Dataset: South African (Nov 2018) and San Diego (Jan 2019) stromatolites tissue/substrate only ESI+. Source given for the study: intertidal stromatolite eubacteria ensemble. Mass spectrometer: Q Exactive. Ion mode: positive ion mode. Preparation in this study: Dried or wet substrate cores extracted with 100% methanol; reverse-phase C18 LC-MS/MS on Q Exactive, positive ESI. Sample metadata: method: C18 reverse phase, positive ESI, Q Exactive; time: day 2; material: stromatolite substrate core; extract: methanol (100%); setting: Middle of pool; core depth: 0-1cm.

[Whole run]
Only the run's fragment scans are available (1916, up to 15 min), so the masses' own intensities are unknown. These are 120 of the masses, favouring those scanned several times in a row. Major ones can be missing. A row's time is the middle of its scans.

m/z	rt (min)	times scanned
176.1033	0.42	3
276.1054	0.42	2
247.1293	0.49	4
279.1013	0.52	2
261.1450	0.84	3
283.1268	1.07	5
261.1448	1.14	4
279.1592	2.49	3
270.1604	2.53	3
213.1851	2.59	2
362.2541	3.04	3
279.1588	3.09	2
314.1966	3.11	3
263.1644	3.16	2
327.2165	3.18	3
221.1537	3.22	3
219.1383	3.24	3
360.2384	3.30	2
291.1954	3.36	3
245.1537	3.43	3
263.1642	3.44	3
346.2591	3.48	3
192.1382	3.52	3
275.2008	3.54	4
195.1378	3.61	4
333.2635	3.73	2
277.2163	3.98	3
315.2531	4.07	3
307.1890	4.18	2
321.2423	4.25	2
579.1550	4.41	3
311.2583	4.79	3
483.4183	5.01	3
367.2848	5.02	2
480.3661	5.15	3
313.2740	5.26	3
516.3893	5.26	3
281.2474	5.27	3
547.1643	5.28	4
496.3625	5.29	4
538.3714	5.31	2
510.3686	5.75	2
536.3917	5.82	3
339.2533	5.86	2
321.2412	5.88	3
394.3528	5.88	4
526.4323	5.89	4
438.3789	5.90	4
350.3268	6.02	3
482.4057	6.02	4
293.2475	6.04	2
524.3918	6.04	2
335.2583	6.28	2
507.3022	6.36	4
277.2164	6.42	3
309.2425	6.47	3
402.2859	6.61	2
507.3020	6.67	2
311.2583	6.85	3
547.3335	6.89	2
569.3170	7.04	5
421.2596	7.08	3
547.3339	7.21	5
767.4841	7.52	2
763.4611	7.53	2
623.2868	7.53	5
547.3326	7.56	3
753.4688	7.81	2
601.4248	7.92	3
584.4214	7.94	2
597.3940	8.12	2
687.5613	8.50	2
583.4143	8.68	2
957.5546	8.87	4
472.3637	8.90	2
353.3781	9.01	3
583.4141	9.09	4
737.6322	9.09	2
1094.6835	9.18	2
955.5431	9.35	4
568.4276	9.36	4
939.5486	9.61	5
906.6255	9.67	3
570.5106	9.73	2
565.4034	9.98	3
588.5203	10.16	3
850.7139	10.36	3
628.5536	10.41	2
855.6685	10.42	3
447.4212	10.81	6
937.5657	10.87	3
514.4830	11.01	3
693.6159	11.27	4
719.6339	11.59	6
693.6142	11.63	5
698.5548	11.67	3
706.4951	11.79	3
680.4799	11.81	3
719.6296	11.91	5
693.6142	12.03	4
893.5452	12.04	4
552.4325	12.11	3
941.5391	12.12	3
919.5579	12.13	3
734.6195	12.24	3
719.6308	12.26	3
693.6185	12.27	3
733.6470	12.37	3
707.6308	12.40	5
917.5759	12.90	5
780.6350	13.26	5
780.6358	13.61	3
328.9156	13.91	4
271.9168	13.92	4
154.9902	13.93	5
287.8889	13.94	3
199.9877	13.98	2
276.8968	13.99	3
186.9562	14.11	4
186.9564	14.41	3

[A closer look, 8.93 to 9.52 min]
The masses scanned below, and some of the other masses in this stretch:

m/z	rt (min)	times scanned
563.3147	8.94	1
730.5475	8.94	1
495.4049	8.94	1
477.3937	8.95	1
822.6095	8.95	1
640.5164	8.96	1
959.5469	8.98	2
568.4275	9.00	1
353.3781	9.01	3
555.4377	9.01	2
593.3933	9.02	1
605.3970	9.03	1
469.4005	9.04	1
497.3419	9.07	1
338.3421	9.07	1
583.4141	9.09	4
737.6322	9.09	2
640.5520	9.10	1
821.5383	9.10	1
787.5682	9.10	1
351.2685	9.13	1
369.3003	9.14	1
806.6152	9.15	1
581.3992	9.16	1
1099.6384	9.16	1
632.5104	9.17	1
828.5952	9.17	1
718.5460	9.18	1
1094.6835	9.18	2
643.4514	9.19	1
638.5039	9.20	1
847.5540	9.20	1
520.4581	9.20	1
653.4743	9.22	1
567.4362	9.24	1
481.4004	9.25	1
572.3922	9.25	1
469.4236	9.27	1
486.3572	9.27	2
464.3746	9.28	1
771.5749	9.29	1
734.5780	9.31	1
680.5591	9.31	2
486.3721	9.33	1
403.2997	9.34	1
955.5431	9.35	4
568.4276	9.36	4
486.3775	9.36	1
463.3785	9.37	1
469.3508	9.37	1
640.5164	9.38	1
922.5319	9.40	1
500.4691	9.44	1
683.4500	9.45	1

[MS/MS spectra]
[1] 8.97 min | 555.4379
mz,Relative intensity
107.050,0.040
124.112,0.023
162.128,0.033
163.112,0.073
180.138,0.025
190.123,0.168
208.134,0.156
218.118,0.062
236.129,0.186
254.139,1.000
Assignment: Ion formula probably C31H59N2O6+.
Peaks:
m/z 163.112 C11H15O+
m/z 190.123 C12H16NO+
m/z 208.134 C12H18NO2+
m/z 218.118 C13H16NO2+
m/z 236.129 C13H18NO3+
m/z 254.139 C13H20NO4+

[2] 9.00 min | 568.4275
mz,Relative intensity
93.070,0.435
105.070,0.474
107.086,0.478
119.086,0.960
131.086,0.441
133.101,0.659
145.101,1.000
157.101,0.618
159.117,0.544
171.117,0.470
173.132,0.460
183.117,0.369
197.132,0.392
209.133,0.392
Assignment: Low-mass fragments fit 173.132 C13H17+, 171.117 C13H15+, 159.117 C12H15+, 157.101 C12H13+, 145.101 C11H13+, 133.101 C10H13+, 131.086 C10H11+, 119.086 C9H11+, 107.086 C8H11+, 105.070 C8H9+, 93.070 C7H9+. Ranked ion formulas (unconfirmed): C36H59NO2P+, score 0.14. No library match.

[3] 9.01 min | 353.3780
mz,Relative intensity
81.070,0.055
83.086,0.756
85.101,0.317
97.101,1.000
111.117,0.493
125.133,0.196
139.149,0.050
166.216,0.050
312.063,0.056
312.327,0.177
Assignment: Likely formula C24H48O ([M+H]+, ion C24H49O+). Likely class: Fatty Acyls.
Peaks:
m/z 81.070 C6H9+
m/z 83.086 C6H11+
m/z 85.101 C6H13+
m/z 97.101 C7H13+
m/z 111.117 C8H15+
m/z 125.133 C9H17+
m/z 139.149 C10H19+

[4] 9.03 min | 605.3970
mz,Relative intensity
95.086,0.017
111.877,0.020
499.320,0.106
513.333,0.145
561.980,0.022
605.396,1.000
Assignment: Likely formula C40H54O3 ([M+Na]+, ion C40H54NaO3+). Likely class: Prenol lipids. This ion alone may not settle the call.
Peaks:
m/z 95.086 C7H11+
m/z 513.333 C33H46NaO3+ (loss of C7H8)
m/z 605.396 C40H54NaO3+ (precursor)

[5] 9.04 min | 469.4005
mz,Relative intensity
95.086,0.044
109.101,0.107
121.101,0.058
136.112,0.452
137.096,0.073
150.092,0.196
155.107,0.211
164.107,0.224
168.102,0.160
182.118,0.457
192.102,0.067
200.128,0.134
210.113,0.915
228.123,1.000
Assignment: Ion formula probably C27H53N2O4+. This ion alone may not settle the call.
Peaks:
m/z 95.086 C7H11+
m/z 109.101 C8H13+
m/z 136.112 C9H14N+
m/z 137.096 C9H13O+
m/z 150.092 C9H12NO+
m/z 155.107 C9H15O2+
m/z 164.107 C10H14NO+
m/z 168.102 C9H14NO2+
m/z 182.118 C10H16NO2+
m/z 192.102 C11H14NO2+
m/z 200.128 C10H18NO3+
m/z 210.113 C11H16NO3+
m/z 228.123 C11H18NO4+

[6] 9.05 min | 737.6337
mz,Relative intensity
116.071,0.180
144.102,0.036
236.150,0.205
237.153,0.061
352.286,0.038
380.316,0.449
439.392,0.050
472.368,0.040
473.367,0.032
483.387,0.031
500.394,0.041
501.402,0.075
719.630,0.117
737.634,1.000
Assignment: Low-mass fragments fit 144.102 C7H14NO2+, 116.071 C5H10NO2+. No formula scored well. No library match.

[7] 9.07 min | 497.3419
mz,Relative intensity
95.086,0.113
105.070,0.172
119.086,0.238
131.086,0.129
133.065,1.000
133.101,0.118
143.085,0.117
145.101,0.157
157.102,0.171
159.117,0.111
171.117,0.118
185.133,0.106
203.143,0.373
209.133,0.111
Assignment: [M+H]+ of C35H44O2; a weak lead is CC(C=O)=CC=CC(C)=CC=CC(C)=CC=CC=C(C)C=CC=C(C)C=CC1=C(C)C(=O)CCC1(C)C or something close to it. Likely class: Prenol lipids.
Structure candidates, most likely first:
CC(C=O)=CC=CC(C)=CC=CC(C)=CC=CC=C(C)C=CC=C(C)C=CC1=C(C)C(=O)CCC1(C)C as [M+H]+: 26%
CC(C=CC=C(C)C=CC(=O)C(C)(C)O)=CC=CC=C(C)C=CC=C(C)C=CC1=C(C)C(=O)CCC1(C)C as [M+H-H2O]+: 5%
CC(=O)C=CC=CC(C)=CC=CC(C)=CC=CC=C(C)C=CC=C(C)C=CC1=C(C)C(=O)CCC1(C)C as [M+H]+ (in silico): 5%
not listed: 64%
Peaks:
m/z 95.086 C7H11+
m/z 105.070 C8H9+
m/z 119.086 C9H11+
m/z 131.086 C10H11+
m/z 133.065 C9H9O+
m/z 133.101 C10H13+
m/z 143.085 C11H11+
m/z 145.101 C11H13+
m/z 157.102 C12H13+
m/z 159.117 C12H15+
m/z 171.117 C13H15+
m/z 185.133 C14H17+
m/z 203.143 C14H19O+
m/z 209.133 C16H17+

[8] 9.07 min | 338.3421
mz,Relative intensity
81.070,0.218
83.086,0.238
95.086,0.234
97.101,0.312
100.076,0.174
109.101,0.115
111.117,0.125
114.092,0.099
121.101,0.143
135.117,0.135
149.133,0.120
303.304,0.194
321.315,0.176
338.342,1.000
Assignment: Likely formula C22H43NO ([M+H]+, ion C22H44NO+). Likely class: Fatty Acyls.
Peaks:
m/z 81.070 C6H9+
m/z 83.086 C6H11+
m/z 95.086 C7H11+
m/z 97.101 C7H13+
m/z 100.076 C5H10NO+
m/z 109.101 C8H13+
m/z 111.117 C8H15+
m/z 114.092 C6H12NO+
m/z 135.117 C10H15+
m/z 149.133 C11H17+
m/z 303.304 C22H39+ (loss of H2O + NH3)
m/z 321.315 C22H41O+ (loss of NH3)
m/z 338.342 C22H44NO+ (precursor)

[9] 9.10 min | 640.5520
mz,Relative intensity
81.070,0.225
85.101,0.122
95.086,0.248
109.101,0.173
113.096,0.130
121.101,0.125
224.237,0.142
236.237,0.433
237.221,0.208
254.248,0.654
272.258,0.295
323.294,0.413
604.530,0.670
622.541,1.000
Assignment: Tentatively the lipid Cer 38:2;O5 (C38H73NO6, [M+H]+).
Peaks:
m/z 81.070 C6H9+
m/z 85.101 C6H13+
m/z 95.086 C7H11+
m/z 109.101 C8H13+
m/z 113.096 C7H13O+
m/z 224.237 C15H30N+
m/z 236.237 C16H30N+
m/z 237.221 C16H29O+
m/z 254.248 C16H32NO+
m/z 272.258 C16H34NO2+
m/z 323.294 C21H39O2+
m/z 604.530 C38H70NO4+ (loss of 2 H2O)
m/z 622.541 C38H72NO5+ (loss of H2O)

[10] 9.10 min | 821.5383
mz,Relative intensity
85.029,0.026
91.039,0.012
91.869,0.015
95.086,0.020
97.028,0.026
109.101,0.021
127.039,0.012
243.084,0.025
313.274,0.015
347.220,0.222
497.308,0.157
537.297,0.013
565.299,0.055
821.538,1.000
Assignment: Low-mass fragments fit 127.039 C6H7O3+, 109.101 C8H13+, 97.028 C5H5O2+, 95.086 C7H11+, 91.039 C3H7O3+, 85.029 C4H5O2+. No formula scored well. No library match.

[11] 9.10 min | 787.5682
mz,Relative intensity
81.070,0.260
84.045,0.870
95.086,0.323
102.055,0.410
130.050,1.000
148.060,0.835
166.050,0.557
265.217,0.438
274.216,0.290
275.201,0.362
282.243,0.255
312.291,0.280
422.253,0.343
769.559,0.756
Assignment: Ion formula probably C42H79N2O11+.
Peaks:
m/z 81.070 C6H9+
m/z 84.045 C4H6NO+
m/z 95.086 C7H11+
m/z 102.055 C4H8NO2+
m/z 130.050 C5H8NO3+
m/z 148.060 C5H10NO4+
m/z 166.050 C8H8NO3+
m/z 265.217 C17H29O2+
m/z 274.216 C18H28NO+
m/z 275.201 C18H27O2+
m/z 282.243 C17H32NO2+
m/z 312.291 C19H38NO2+
m/z 422.253 C23H36NO6+
m/z 769.559 C42H77N2O10+ (loss of H2O)

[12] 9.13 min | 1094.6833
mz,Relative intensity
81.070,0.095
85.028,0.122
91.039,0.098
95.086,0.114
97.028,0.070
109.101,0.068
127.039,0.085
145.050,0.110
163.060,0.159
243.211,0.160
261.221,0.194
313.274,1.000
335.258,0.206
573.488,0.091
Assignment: Low-mass fragments fit 145.050 C6H9O4+, 127.039 C6H7O3+, 109.101 C8H13+, 97.028 C5H5O2+, 95.086 C7H11+, 91.039 C3H7O3+, 85.028 C4H5O2+, 81.070 C6H9+. No formula scored well. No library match.

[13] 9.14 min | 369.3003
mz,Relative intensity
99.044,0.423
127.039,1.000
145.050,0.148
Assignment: Likely formula C22H40O4 ([M+H]+, ion C22H41O4+).
Peaks:
m/z 99.044 C5H7O2+
m/z 127.039 C6H7O3+
m/z 145.050 C6H9O4+

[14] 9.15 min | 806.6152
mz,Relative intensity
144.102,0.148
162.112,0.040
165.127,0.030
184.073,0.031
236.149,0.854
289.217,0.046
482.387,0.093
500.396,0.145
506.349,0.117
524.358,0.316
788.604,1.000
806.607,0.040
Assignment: Neutral losses: H2O to 788.604. Low-mass fragments fit 144.102 C7H14NO2+. No formula scored well. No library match.

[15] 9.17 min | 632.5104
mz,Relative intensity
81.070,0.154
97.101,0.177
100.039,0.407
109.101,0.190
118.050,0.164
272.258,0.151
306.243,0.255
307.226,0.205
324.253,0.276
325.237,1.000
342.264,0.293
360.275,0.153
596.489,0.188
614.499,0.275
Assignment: Likely formula C35H69NO8 ([M+H]+, ion C35H70NO8+).
Peaks:
m/z 81.070 C6H9+
m/z 97.101 C7H13+
m/z 100.039 C4H6NO2+
m/z 109.101 C8H13+
m/z 118.050 C4H8NO3+
m/z 272.258 C16H34NO2+
m/z 306.243 C19H32NO2+
m/z 307.226 C19H31O3+
m/z 324.253 C19H34NO3+
m/z 325.237 C19H33O4+
m/z 342.264 C19H36NO4+
m/z 360.275 C19H38NO5+
m/z 596.489 C35H66NO6+ (loss of 2 H2O)
m/z 614.499 C35H68NO7+ (loss of H2O)

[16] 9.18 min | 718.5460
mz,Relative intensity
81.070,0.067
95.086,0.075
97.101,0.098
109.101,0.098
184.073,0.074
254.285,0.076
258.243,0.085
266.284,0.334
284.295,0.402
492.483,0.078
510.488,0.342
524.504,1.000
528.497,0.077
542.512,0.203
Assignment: [M+H]+ of C39H75NO10; a weak lead is CCCCCCCCCCCCCCCC(O)C(COC1OC(C(=O)O)C(O)C(O)C1O)NC(=O)C(O)CCCCCCCCCCCCC or something close to it.
Peaks:
m/z 81.070 C6H9+
m/z 95.086 C7H11+
m/z 97.101 C7H13+
m/z 109.101 C8H13+
m/z 254.285 C17H36N+
m/z 258.243 C15H32NO2+
m/z 266.284 C18H36N+
m/z 284.295 C18H38NO+
m/z 510.488 C32H64NO3+
m/z 524.504 C33H66NO3+
m/z 528.497 C32H66NO4+
m/z 542.512 C33H68NO4+

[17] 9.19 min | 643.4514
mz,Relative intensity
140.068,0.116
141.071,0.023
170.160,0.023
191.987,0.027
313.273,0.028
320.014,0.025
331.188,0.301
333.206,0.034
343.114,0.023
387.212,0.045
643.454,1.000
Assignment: Ion formula probably C37H64NaO7+.
Peaks:
m/z 313.273 C19H37O3+
m/z 331.188 C18H28NaO4+
m/z 333.206 C20H29O4+
m/z 643.454 C37H64NaO7+ (precursor)

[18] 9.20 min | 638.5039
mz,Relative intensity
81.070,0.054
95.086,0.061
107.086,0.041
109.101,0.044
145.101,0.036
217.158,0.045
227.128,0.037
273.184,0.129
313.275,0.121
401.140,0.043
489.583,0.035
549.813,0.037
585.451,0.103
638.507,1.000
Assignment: Low-mass fragments fit 145.101 C11H13+, 109.101 C8H13+, 107.086 C8H11+, 95.086 C7H11+, 81.070 C6H9+. No formula scored well. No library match.

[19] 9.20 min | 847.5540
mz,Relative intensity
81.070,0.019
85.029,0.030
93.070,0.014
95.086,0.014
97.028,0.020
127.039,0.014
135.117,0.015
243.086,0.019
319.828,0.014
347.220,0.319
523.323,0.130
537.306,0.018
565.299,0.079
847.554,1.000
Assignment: Low-mass fragments fit 97.028 C5H5O2+, 85.029 C4H5O2+, 81.070 C6H9+. No formula scored well. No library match.

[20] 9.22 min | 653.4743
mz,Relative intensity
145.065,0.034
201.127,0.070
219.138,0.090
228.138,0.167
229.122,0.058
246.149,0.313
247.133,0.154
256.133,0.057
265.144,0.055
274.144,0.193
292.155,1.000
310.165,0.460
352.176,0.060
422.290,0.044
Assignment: Ion formula probably C36H65N2O8+.
Peaks:
m/z 201.127 C14H17O+
m/z 219.138 C14H19O2+
m/z 228.138 C15H18NO+
m/z 229.122 C15H17O2+
m/z 246.149 C15H20NO2+
m/z 247.133 C15H19O3+
m/z 256.133 C16H18NO2+
m/z 265.144 C15H21O4+
m/z 274.144 C16H20NO3+
m/z 292.155 C16H22NO4+
m/z 310.165 C16H24NO5+
m/z 352.176 C18H26NO6+
m/z 422.290 C24H40NO5+

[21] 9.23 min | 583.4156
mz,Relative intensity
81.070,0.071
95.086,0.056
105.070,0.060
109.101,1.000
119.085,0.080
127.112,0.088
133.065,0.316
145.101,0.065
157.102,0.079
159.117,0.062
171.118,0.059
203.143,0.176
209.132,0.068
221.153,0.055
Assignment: This mass peaks at the same time as that of scan 4, and the two masses fit one molecule, C40H54O3, as [M+Na]+ there and [M+H]+ here. That would make the ion C40H55O3+.
Structure candidates for C40H54O3 [M+H]+, most likely first:
CC(C#CC1=C(C)CC(O)CC1(C)C)=CC=CC(C)=CC=CC=C(C)C=CC=C(C)C=CC(=O)C1(C)CC(O)CC1(C)C (in silico): 10%
CC(C=CC=C(C)C=CC1=C(C)C(=O)CCC1(C)C)=CC=CC=C(C)C=CC=C(C)C=CC1C(C)C(=O)C(O)CC1(C)C: 6%
not listed: 84%
Peaks:
m/z 81.070 C6H9+
m/z 95.086 C7H11+
m/z 105.070 C8H9+
m/z 109.101 C8H13+
m/z 119.085 C9H11+
m/z 127.112 C8H15O+
m/z 133.065 C9H9O+
m/z 145.101 C11H13+
m/z 157.102 C12H13+
m/z 159.117 C12H15+
m/z 171.118 C13H15+
m/z 203.143 C14H19O+
m/z 209.132 C16H17+
m/z 221.153 C14H21O2+

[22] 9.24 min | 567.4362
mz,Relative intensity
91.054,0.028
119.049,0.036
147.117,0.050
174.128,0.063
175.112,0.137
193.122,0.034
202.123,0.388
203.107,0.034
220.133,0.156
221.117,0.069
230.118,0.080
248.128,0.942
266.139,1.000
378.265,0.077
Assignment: Ion formula probably C32H59N2O6+.
Peaks:
m/z 147.117 C11H15+
m/z 174.128 C12H16N+
m/z 175.112 C12H15O+
m/z 202.123 C13H16NO+
m/z 220.133 C13H18NO2+
m/z 221.117 C13H17O3+
m/z 230.118 C14H16NO2+
m/z 248.128 C14H18NO3+
m/z 266.139 C14H20NO4+
m/z 378.265 C22H36NO4+

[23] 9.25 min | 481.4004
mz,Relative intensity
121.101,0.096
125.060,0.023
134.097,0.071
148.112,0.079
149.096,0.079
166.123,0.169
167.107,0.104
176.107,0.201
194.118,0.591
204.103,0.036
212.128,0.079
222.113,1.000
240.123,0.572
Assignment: Likely formula C28H49NO4 ([M+NH4]+, ion C28H53N2O4+).
Peaks:
m/z 134.097 C9H12N+
m/z 148.112 C10H14N+
m/z 149.096 C10H13O+
m/z 166.123 C10H16NO+
m/z 167.107 C10H15O2+
m/z 176.107 C11H14NO+
m/z 194.118 C11H16NO2+
m/z 212.128 C11H18NO3+
m/z 222.113 C12H16NO3+
m/z 240.123 C12H18NO4+

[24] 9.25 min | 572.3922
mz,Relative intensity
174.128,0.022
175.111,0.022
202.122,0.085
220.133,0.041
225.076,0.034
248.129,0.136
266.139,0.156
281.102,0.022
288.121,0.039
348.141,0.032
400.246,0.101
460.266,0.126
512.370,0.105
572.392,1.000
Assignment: Neutral losses: C2H4O2 to 512.370. Low-mass fragments fit 174.128 C12H16N+. Ranked ion formulas (unconfirmed): C27H59NO9P+, score 0.16. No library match.

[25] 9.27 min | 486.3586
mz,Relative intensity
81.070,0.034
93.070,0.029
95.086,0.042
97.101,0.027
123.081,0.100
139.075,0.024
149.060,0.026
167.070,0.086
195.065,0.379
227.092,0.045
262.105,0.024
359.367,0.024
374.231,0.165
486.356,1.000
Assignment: Elutes with scan 23, and the two masses fit one molecule, C28H49NO4, as [M+NH4]+ there and [M+Na]+ here. Without that clue: Low-mass fragments fit 123.081 C8H11O+, 97.101 C7H13+, 95.086 C7H11+, 93.070 C7H9+, 81.070 C6H9+. No formula scored well. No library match.

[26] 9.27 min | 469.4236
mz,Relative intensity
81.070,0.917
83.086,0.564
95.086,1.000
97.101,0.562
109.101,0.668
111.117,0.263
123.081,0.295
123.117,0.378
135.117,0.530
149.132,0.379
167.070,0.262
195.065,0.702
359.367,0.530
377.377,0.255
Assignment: Probably MG 26:1, C29H56O4, as [M+H]+.
Peaks:
m/z 81.070 C6H9+
m/z 83.086 C6H11+
m/z 95.086 C7H11+
m/z 97.101 C7H13+
m/z 109.101 C8H13+
m/z 111.117 C8H15+
m/z 123.081 C8H11O+
m/z 123.117 C9H15+
m/z 135.117 C10H15+
m/z 149.132 C11H17+
m/z 359.367 C26H47+
m/z 377.377 C26H49O+ (loss of C3H8O3)

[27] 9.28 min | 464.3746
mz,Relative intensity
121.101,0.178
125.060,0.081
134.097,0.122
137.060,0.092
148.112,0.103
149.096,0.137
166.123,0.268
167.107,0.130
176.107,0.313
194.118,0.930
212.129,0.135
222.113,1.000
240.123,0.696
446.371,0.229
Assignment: Elutes with scan 23, and the two masses fit one molecule, C28H49NO4, as [M+NH4]+ there and [M+H]+ here. The ion is then C28H50NO4+.
Peaks:
m/z 125.060 C7H9O2+
m/z 134.097 C9H12N+
m/z 137.060 C8H9O2+
m/z 148.112 C10H14N+
m/z 149.096 C10H13O+
m/z 166.123 C10H16NO+
m/z 167.107 C10H15O2+
m/z 176.107 C11H14NO+
m/z 194.118 C11H16NO2+
m/z 212.129 C11H18NO3+
m/z 222.113 C12H16NO3+
m/z 240.123 C12H18NO4+

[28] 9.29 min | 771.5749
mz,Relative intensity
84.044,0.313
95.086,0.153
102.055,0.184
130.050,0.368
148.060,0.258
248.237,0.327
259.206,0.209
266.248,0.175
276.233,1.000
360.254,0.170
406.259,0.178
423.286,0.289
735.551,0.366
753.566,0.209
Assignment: Likely formula C42H78N2O10 ([M+H]+, ion C42H79N2O10+).
Peaks:
m/z 84.044 C4H6NO+
m/z 95.086 C7H11+
m/z 102.055 C4H8NO2+
m/z 130.050 C5H8NO3+
m/z 148.060 C5H10NO4+
m/z 248.237 C17H30N+
m/z 259.206 C18H27O+
m/z 266.248 C17H32NO+
m/z 276.233 C18H30NO+
m/z 360.254 C22H34NO3+
m/z 406.259 C23H36NO5+
m/z 423.286 C23H39N2O5+
m/z 735.551 C42H75N2O8+ (loss of 2 H2O)

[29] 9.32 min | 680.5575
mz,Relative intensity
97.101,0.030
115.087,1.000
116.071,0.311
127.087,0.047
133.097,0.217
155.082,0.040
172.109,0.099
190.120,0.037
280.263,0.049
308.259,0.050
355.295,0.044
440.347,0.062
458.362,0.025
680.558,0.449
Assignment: Ion formula probably C39H74N3O6+.
Peaks:
m/z 115.087 C5H11N2O+
m/z 116.071 C5H10NO2+
m/z 127.087 C6H11N2O+
m/z 133.097 C5H13N2O2+
m/z 155.082 C7H11N2O2+
m/z 172.109 C7H14N3O2+
m/z 280.263 C18H34NO+
m/z 308.259 C19H34NO2+
m/z 355.295 C20H39N2O3+
m/z 440.347 C24H46N3O4+
m/z 680.558 C39H74N3O6+ (precursor)

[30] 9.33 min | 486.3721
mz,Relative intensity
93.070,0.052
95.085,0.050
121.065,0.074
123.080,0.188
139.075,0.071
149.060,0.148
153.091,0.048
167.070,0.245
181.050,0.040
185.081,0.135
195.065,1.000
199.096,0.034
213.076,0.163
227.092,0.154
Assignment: Low-mass fragments fit 123.080 C8H11O+, 121.065 C8H9O+, 95.085 C7H11+, 93.070 C7H9+. No formula scored well. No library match.

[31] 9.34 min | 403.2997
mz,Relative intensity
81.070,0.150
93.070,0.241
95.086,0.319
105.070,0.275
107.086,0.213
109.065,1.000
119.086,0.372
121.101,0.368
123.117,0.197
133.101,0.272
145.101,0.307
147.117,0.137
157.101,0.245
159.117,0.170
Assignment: Ranked ion formulas (unconfirmed): C29H39O+, score 0.88; C21H43N2O3S+, score 0.12. Assuming C29H39O+: assigned product ions: 159.117 C12H15+, 157.101 C12H13+, 147.117 C11H15+, 145.101 C11H13+, 133.101 C10H13+, 123.117 C9H15+, 119.086 C9H11+, 109.065 C7H9O+, 107.086 C8H11+, 105.070 C8H9+, 95.086 C7H11+, 93.070 C7H9+, 81.070 C6H9+. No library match.

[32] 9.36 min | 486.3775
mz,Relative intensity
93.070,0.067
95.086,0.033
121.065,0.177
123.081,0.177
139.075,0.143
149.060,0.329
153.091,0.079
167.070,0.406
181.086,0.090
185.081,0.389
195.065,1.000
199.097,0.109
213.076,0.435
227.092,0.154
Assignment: Likely formula C27H48O6 ([M+NH4]+, ion C27H52NO6+).
Peaks:
m/z 93.070 C7H9+
m/z 121.065 C8H9O+
m/z 123.081 C8H11O+
m/z 139.075 C8H11O2+
m/z 149.060 C9H9O2+
m/z 153.091 C9H13O2+
m/z 167.070 C9H11O3+
m/z 181.086 C10H13O3+
m/z 185.081 C9H13O4+
m/z 195.065 C10H11O4+
m/z 199.097 C10H15O4+
m/z 213.076 C10H13O5+
m/z 227.092 C11H15O5+

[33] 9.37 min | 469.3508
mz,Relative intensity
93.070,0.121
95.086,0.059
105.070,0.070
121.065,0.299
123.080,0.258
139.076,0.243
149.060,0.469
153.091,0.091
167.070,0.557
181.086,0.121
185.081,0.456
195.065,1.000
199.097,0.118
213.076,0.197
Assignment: Elutes with scan 32, and together they fit one molecule, C27H48O6, as [M+NH4]+ there and [M+H]+ here. The ion is then C27H49O6+.
Peaks:
m/z 93.070 C7H9+
m/z 95.086 C7H11+
m/z 105.070 C8H9+
m/z 121.065 C8H9O+
m/z 123.080 C8H11O+
m/z 139.076 C8H11O2+
m/z 149.060 C9H9O2+
m/z 153.091 C9H13O2+
m/z 167.070 C9H11O3+
m/z 181.086 C10H13O3+
m/z 185.081 C9H13O4+
m/z 195.065 C10H11O4+
m/z 199.097 C10H15O4+
m/z 213.076 C10H13O5+

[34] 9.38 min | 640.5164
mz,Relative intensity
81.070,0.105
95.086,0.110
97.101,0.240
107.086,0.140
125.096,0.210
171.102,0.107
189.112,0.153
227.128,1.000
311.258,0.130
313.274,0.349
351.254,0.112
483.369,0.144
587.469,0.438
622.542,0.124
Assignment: Ion formula probably C37H70NO7+.
Peaks:
m/z 81.070 C6H9+
m/z 95.086 C7H11+
m/z 97.101 C7H13+
m/z 107.086 C8H11+
m/z 125.096 C8H13O+
m/z 171.102 C9H15O3+
m/z 189.112 C9H17O4+
m/z 227.128 C12H19O4+
m/z 311.258 C19H35O3+
m/z 313.274 C19H37O3+
m/z 351.254 C21H35O4+
m/z 483.369 C28H51O6+
m/z 587.469 C37H63O5+ (loss of 2 H2O + NH3)

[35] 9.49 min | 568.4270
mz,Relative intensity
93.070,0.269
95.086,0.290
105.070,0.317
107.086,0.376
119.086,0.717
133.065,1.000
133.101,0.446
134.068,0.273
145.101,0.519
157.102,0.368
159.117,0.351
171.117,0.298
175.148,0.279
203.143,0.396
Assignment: Low-mass fragments fit 171.117 C13H15+, 159.117 C12H15+, 157.102 C12H13+, 145.101 C11H13+, 133.101 C10H13+, 119.086 C9H11+, 107.086 C8H11+, 105.070 C8H9+, 95.086 C7H11+, 93.070 C7H9+. Ranked ion formulas (unconfirmed): C38H54N3O+, score 0.23. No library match.

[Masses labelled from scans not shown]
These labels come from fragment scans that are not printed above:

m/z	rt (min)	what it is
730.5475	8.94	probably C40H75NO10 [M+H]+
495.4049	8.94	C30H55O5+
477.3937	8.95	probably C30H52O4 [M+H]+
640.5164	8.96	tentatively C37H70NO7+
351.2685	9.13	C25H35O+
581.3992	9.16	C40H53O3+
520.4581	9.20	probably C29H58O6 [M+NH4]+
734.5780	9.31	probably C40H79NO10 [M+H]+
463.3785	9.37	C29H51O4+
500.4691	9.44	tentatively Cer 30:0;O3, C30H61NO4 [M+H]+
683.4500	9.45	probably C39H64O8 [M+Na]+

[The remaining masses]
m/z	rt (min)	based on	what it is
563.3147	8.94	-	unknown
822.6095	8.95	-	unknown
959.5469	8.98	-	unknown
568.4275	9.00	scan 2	unknown
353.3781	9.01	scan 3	probably C24H48O [M+H]+
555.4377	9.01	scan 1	tentatively C31H59N2O6+
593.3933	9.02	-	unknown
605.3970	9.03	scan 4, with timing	probably [M+Na]+ of the molecule that gives 583.4141 (C40H54O3)
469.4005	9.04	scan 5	tentatively C27H53N2O4+
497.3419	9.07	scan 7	tentatively CC(C=O)=CC=CC(C)=CC=CC(C)=CC=CC=C(C)C=CC=C(C)C=CC1=C(C)C(=O)CCC1(C)C or an isomer, C35H44O2 [M+H]+
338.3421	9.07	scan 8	probably C22H43NO [M+H]+
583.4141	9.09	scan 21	probably C40H54O3 [M+H]+
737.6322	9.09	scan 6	unknown
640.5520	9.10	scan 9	tentatively Cer 38:2;O5, C38H73NO6 [M+H]+
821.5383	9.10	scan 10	unknown
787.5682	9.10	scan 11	tentatively C42H79N2O11+
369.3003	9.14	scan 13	probably C22H40O4 [M+H]+
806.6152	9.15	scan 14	unknown
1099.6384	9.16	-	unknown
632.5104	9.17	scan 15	probably C35H69NO8 [M+H]+
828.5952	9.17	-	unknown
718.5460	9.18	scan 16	tentatively CCCCCCCCCCCCCCCC(O)C(COC1OC(C(=O)O)C(O)C(O)C1O)NC(=O)C(O)CCCCCCCCCCCCC or an isomer, C39H75NO10 [M+H]+
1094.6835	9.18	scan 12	unknown
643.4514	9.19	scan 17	tentatively C37H64NaO7+
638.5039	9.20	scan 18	unknown
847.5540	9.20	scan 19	unknown
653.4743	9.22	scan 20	tentatively C36H65N2O8+
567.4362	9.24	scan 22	tentatively C32H59N2O6+
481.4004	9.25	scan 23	probably C28H49NO4 [M+NH4]+
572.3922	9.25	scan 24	unknown
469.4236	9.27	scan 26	likely MG 26:1, C29H56O4 [M+H]+
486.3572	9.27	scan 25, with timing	probably [M+Na]+ of the molecule that gives 481.4004 (C28H49NO4)
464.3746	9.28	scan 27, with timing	probably [M+H]+ of the molecule that gives 481.4004 (C28H49NO4)
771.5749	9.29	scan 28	probably C42H78N2O10 [M+H]+
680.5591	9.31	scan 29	tentatively C39H74N3O6+
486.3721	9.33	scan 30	unknown
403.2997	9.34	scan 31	unknown
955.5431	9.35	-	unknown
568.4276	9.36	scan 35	unknown
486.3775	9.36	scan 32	probably C27H48O6 [M+NH4]+
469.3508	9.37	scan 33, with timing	probably [M+H]+ of the molecule that gives 486.3775 (C27H48O6)
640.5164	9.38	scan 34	tentatively C37H70NO7+
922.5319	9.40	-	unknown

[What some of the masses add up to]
- At 9.09 min, 2 masses probably come from one molecule, C40H54O3: 583.4141 [M+H]+ and 605.3970 [M+Na]+.
- At 9.25 min, 3 masses probably come from one molecule, C28H49NO4: 481.4004 [M+NH4]+, 464.3746 [M+H]+ and 486.3572 [M+Na]+.
- At 9.36 min, 2 masses probably come from one molecule, C27H48O6: 486.3775 [M+NH4]+ and 469.3508 [M+H]+.